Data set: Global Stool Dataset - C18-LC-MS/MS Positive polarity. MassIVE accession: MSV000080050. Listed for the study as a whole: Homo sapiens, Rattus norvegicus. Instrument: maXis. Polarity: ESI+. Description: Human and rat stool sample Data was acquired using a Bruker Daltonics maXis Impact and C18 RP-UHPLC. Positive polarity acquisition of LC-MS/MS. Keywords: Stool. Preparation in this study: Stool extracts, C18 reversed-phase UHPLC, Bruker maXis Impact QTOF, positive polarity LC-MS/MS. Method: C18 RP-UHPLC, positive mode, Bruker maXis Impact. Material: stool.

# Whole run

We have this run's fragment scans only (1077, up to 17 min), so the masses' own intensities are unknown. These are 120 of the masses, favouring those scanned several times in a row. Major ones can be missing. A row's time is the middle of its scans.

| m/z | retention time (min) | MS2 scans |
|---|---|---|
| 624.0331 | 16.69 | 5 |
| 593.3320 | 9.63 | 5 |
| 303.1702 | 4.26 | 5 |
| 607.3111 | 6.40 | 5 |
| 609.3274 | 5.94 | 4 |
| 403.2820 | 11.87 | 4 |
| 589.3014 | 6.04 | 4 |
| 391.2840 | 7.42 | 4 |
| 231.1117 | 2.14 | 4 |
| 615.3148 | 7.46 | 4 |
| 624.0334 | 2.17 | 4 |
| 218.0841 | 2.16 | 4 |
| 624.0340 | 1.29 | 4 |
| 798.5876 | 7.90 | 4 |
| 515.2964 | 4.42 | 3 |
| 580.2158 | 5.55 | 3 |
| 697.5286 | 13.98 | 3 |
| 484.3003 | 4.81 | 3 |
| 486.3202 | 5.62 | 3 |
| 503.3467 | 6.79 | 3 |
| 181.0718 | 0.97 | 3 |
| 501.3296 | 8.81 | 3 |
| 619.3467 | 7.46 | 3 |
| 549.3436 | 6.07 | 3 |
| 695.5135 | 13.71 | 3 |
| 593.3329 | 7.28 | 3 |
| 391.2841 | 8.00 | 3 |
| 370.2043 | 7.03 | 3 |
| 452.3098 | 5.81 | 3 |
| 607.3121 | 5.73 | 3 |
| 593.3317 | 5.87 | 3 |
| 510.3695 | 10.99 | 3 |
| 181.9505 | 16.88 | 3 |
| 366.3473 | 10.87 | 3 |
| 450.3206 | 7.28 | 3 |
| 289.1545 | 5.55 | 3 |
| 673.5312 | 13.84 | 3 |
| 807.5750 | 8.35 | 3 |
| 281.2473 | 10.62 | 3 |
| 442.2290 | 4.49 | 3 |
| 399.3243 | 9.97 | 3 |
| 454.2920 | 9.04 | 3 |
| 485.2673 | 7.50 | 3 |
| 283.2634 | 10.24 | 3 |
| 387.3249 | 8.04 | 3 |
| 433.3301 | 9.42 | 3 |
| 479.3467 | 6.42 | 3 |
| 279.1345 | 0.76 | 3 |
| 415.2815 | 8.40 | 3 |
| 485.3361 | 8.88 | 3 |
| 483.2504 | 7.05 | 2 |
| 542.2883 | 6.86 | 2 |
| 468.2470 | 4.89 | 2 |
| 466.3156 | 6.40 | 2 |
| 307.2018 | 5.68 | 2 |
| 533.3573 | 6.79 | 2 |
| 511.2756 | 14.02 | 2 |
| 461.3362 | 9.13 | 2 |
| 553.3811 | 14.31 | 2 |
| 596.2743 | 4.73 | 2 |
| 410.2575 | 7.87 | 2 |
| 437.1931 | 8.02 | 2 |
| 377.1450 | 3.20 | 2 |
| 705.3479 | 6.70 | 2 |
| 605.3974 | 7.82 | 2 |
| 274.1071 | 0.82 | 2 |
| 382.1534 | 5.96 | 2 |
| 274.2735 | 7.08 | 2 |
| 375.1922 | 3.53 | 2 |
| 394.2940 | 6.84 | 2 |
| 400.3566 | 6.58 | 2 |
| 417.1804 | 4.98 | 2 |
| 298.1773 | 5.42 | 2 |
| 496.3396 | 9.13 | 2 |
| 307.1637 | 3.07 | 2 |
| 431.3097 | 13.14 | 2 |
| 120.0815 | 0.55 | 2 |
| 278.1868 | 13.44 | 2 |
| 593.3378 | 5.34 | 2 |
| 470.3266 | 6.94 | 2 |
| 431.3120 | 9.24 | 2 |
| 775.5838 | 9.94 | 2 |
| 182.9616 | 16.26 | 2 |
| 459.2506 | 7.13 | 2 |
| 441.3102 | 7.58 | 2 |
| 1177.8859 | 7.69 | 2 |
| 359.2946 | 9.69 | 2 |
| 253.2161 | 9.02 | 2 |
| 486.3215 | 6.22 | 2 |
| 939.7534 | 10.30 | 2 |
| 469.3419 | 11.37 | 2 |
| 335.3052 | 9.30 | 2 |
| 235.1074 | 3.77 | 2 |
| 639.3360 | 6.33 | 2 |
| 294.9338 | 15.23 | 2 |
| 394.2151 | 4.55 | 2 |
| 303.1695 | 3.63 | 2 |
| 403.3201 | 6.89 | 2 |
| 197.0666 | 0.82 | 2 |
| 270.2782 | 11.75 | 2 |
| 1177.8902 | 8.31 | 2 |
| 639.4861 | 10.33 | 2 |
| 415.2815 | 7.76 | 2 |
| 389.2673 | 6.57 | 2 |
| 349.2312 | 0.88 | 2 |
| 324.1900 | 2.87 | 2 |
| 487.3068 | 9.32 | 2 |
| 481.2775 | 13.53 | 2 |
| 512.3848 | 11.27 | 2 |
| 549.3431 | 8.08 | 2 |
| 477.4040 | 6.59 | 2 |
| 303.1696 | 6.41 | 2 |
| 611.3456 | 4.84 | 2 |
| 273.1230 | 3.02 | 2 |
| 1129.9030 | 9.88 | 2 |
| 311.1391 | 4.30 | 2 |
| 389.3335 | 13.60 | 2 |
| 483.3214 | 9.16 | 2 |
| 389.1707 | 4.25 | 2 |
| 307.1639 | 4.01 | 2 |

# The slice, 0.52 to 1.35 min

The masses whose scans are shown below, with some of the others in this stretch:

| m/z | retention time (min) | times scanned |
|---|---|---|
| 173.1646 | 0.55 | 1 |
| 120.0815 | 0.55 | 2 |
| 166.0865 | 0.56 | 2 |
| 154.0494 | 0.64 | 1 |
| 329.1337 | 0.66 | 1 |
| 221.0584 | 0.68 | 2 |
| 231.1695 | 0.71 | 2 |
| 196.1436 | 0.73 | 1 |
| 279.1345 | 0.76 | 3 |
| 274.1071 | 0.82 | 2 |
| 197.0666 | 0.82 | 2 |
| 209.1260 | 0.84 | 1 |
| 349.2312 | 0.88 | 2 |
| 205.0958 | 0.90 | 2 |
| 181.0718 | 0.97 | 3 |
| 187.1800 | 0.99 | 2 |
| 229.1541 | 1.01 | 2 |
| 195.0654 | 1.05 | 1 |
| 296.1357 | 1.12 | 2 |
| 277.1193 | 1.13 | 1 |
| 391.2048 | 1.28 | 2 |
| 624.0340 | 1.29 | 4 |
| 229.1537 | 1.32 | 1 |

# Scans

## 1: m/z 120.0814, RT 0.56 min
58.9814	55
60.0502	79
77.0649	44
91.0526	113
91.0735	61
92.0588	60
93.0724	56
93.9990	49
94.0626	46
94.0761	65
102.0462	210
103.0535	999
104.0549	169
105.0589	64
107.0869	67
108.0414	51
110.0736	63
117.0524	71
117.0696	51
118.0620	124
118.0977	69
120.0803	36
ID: Best ion formula, uncertain: C8H10N+. This scan alone may not settle the call. Confidence 0.89.

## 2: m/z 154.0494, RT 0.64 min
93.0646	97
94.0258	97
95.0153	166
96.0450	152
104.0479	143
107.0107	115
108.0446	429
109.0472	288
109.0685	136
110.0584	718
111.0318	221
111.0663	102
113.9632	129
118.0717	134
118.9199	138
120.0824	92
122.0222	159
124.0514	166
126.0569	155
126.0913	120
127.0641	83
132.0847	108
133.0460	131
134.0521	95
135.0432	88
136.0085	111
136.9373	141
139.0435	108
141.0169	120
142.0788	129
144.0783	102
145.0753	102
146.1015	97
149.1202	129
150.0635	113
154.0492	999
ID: Ion formula C7H8NO3+; adduct and structure open.

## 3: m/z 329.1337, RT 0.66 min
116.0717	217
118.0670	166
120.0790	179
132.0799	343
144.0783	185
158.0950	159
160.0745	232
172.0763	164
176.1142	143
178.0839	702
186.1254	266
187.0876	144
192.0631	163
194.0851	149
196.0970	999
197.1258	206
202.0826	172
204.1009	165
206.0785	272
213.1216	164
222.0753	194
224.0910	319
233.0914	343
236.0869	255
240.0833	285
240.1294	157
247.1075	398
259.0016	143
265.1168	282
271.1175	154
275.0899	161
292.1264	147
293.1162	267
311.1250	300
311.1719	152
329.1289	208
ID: Likely formula C14H20N2O7 ([M+H]+, ion C14H21N2O7+). This scan alone may not settle the call. Confidence 0.82.

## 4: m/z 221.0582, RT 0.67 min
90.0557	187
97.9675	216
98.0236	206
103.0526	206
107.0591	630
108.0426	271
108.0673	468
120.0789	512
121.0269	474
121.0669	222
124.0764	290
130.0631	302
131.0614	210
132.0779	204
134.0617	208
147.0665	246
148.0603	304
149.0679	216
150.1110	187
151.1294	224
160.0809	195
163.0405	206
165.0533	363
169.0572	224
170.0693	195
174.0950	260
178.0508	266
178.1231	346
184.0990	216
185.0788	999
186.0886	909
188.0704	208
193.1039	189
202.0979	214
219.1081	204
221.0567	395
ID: Best ion formula, uncertain: C10H10ClN4+. This scan alone may not settle the call. Much of the strong signal is not assigned to this ion.

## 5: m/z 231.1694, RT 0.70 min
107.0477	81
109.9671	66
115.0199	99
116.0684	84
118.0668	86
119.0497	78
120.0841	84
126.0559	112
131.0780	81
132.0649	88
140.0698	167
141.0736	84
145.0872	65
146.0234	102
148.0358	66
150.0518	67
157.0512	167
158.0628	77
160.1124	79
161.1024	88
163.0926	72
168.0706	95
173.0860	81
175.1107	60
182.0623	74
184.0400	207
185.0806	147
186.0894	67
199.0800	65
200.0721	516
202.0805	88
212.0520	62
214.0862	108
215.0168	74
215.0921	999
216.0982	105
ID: Best ion formula, uncertain: C11H23N2O3+. This scan alone may not settle the call. Much of the strong signal is not assigned to this ion.

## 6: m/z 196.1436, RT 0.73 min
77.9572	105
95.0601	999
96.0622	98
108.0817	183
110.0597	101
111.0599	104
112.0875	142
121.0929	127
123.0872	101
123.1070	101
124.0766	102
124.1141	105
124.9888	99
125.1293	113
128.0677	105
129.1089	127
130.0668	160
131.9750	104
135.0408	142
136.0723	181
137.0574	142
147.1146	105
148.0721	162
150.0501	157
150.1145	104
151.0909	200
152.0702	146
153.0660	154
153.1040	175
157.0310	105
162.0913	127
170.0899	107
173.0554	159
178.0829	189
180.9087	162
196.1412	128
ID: Best ion formula, uncertain: C10H18N3O+. This scan alone may not settle the call. Much of the strong signal is not assigned to this ion.

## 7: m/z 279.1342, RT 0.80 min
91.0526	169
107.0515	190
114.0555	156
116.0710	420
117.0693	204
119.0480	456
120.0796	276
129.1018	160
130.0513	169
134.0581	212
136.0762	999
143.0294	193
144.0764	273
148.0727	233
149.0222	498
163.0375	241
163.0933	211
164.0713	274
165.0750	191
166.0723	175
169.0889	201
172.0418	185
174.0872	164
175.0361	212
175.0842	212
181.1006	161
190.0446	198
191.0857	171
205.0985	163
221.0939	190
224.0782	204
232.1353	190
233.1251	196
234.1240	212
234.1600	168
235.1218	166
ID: Likely formula C14H18N2O4 ([M+H]+, ion C14H19N2O4+). Confidence 0.74. Class: Carboxylic acids and derivatives. This scan alone may not settle the call.

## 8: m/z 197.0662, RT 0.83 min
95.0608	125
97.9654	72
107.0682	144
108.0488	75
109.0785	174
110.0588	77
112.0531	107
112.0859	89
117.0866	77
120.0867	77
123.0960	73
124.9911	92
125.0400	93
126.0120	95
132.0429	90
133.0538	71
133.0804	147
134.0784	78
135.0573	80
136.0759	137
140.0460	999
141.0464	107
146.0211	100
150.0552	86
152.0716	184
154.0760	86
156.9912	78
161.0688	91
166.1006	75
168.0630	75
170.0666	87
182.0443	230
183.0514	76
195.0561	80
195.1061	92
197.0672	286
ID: Best ion formula, uncertain: C7H9N4O3+.

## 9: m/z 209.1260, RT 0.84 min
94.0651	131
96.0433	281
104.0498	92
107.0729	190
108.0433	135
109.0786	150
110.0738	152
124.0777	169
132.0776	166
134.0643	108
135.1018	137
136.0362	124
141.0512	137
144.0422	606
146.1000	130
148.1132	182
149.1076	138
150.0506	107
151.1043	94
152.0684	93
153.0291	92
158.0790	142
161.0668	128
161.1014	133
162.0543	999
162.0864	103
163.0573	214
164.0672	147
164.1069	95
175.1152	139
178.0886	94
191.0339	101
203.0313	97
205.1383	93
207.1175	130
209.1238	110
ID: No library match. No formula scored well. Precursor loses C2H7N to 164.0672. By mass alone: 135.1018 C6H15O3+.

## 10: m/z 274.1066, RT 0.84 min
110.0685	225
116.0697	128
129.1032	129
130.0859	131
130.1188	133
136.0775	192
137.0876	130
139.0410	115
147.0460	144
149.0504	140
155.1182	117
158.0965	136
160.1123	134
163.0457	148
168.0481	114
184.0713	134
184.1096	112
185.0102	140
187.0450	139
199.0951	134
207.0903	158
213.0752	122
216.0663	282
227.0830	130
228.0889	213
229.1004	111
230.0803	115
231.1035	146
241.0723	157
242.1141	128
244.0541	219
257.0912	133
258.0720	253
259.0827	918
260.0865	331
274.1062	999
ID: Fragment formulas: 230.0803 C13H12NO3+, 160.1123 C11H14N+, 158.0965 C11H12N+, 116.0697 C5H10NO2+. Best ion formula, uncertain: C15H16NO4+. Much of the strong signal is not assigned to this ion.

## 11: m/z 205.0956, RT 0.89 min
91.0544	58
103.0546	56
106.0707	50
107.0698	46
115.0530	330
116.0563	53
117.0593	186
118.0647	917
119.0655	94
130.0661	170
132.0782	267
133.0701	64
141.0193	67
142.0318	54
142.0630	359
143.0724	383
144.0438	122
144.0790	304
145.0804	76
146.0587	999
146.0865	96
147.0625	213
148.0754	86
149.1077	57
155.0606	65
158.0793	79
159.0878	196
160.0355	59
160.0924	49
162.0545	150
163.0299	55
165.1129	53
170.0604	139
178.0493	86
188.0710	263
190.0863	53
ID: Tentatively Tryptophan, NC(Cc1c[nH]c2ccccc12)C(=O)O (C11H12N2O2, [M+H]+). Confidence 0.70. Class: Indoles and derivatives.
Candidates for C11H12N2O2 [M+H]+, with the chance of each:
- 70% Tryptophan, NC(Cc1c[nH]c2ccccc12)C(=O)O
- 30% not listed

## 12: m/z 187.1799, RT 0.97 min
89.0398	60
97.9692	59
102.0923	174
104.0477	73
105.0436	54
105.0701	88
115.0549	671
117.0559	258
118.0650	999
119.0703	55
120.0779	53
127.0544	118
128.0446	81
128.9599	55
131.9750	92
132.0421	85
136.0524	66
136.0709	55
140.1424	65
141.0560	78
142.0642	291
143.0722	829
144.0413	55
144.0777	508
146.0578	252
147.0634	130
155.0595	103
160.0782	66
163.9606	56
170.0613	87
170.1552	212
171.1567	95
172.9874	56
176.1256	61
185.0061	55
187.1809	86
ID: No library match. No formula scored well. By mass alone: 140.1424 C9H18N+.

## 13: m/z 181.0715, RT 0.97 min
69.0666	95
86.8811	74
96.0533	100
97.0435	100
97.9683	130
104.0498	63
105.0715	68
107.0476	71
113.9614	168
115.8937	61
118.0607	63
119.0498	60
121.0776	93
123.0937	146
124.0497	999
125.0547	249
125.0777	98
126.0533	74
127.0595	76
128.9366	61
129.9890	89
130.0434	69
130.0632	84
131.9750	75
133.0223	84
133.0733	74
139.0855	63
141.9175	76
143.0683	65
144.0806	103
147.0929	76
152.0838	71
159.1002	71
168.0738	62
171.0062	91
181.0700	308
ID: Tentatively Theophylline, Cn1c(=O)c2[nH]cnc2n(C)c1=O (C7H8N4O2, [M+H]+). Confidence 0.58.
Candidates for C7H8N4O2 [M+H]+, with the chance of each:
- 58% Theophylline, Cn1c(=O)c2[nH]cnc2n(C)c1=O
- 11% Cn1c2ncnc-2c(O)n(C)c1=O
- 6% Paraxanthine, Cn1c(O)nc2ncn(C)c2c1=O
- 25% not listed

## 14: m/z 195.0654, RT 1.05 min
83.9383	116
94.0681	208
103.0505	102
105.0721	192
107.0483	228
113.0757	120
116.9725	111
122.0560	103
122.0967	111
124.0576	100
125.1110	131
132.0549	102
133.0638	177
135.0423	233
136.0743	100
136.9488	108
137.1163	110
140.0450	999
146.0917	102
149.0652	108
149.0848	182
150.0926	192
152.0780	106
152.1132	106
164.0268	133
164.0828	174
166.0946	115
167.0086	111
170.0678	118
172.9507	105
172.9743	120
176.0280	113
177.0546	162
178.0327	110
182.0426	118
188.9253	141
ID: Fragments: 133.0638 C9H9O+, 107.0483 C7H7O+. Best ion formula, uncertain: C10H11O4+. Much of the strong signal is not assigned to this ion.

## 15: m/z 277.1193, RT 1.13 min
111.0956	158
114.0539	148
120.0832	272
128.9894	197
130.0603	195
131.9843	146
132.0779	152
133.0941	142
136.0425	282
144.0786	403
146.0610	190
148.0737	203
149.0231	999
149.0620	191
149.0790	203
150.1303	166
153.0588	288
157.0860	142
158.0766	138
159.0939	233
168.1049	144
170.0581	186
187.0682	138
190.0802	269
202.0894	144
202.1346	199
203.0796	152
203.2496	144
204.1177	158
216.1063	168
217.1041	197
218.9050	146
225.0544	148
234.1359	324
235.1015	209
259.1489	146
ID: Best ion formula, uncertain: C14H17N2O4+. This scan alone may not settle the call. Much of the strong signal is not assigned to this ion.

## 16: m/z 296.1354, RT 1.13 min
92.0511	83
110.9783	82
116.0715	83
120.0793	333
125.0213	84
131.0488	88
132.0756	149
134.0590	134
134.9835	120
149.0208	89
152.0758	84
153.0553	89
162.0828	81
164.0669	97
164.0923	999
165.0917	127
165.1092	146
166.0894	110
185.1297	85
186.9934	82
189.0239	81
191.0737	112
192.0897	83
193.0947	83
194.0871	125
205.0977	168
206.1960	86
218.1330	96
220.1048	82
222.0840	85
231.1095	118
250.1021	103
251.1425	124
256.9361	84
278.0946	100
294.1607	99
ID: Likely formula C12H17N5O4 ([M+H]+, ion C12H18N5O4+). This scan alone may not settle the call. Confidence 0.72.
Candidates for C12H17N5O4 [M+H]+, with the chance of each:
- 20% N6,N6-Dimethyladenosine, CN(C)c1ncnc2c1ncn2C1OC(CO)C(O)C1O
- 80% not listed

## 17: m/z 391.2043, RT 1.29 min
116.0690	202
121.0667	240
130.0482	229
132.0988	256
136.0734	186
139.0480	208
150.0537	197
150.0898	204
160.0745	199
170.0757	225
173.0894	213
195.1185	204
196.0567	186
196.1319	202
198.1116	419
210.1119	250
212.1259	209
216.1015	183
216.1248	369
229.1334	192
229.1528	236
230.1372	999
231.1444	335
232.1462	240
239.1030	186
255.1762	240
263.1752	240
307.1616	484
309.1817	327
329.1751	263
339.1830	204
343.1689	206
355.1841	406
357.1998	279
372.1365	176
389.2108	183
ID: Likely formula C17H30N2O8 ([M+H]+, ion C17H31N2O8+). This scan alone may not settle the call. Confidence 0.73.
Candidates for C17H30N2O8 [M+H]+, with the chance of each:
- 13% CC(C)CC(NCC(=O)C(O)C(O)C(O)CO)C(=O)N1CCCC1C(=O)O (in silico)
- 87% not listed

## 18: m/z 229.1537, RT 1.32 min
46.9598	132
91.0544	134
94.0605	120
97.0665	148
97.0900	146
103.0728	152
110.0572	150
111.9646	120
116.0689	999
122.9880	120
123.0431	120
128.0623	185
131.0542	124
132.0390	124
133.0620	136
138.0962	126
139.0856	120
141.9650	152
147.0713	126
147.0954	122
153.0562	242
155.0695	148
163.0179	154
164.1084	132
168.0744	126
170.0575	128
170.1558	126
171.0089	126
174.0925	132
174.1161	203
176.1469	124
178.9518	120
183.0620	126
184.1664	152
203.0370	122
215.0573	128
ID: Best ion formula, uncertain: C11H21N2O3+. This scan alone may not settle the call. Much of the strong signal is not assigned to this ion.

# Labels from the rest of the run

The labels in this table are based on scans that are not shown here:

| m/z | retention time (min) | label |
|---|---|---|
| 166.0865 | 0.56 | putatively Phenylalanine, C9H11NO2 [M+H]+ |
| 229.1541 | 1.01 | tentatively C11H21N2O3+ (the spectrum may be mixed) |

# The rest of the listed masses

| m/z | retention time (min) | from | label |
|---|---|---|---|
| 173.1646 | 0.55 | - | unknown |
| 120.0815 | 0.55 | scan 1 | tentatively C8H10N+ |
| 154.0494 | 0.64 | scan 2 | probably C7H8NO3+ |
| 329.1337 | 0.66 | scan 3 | probably C14H20N2O7 [M+H]+ |
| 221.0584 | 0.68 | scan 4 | tentatively C10H10ClN4+ (the spectrum may be mixed) |
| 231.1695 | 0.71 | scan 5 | tentatively C11H23N2O3+ (the spectrum may be mixed) |
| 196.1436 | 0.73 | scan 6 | tentatively C10H18N3O+ (the spectrum may be mixed) |
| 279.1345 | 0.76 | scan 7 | probably C14H18N2O4 [M+H]+ |
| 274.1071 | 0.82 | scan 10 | tentatively C15H16NO4+ (the spectrum may be mixed) |
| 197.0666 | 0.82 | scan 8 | tentatively C7H9N4O3+ |
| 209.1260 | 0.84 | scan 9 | unknown |
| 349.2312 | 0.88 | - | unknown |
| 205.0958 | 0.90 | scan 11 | tentatively Tryptophan, C11H12N2O2 [M+H]+ |
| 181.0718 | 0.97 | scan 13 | tentatively Theophylline, C7H8N4O2 [M+H]+ |
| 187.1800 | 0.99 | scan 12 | unknown |
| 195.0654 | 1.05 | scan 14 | tentatively C10H11O4+ (the spectrum may be mixed) |
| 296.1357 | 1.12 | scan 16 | probably C12H17N5O4 [M+H]+ |
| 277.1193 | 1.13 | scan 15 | tentatively C14H17N2O4+ (the spectrum may be mixed) |
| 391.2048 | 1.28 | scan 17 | probably C17H30N2O8 [M+H]+ |
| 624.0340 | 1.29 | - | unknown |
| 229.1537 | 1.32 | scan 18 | tentatively C11H21N2O3+ (the spectrum may be mixed) |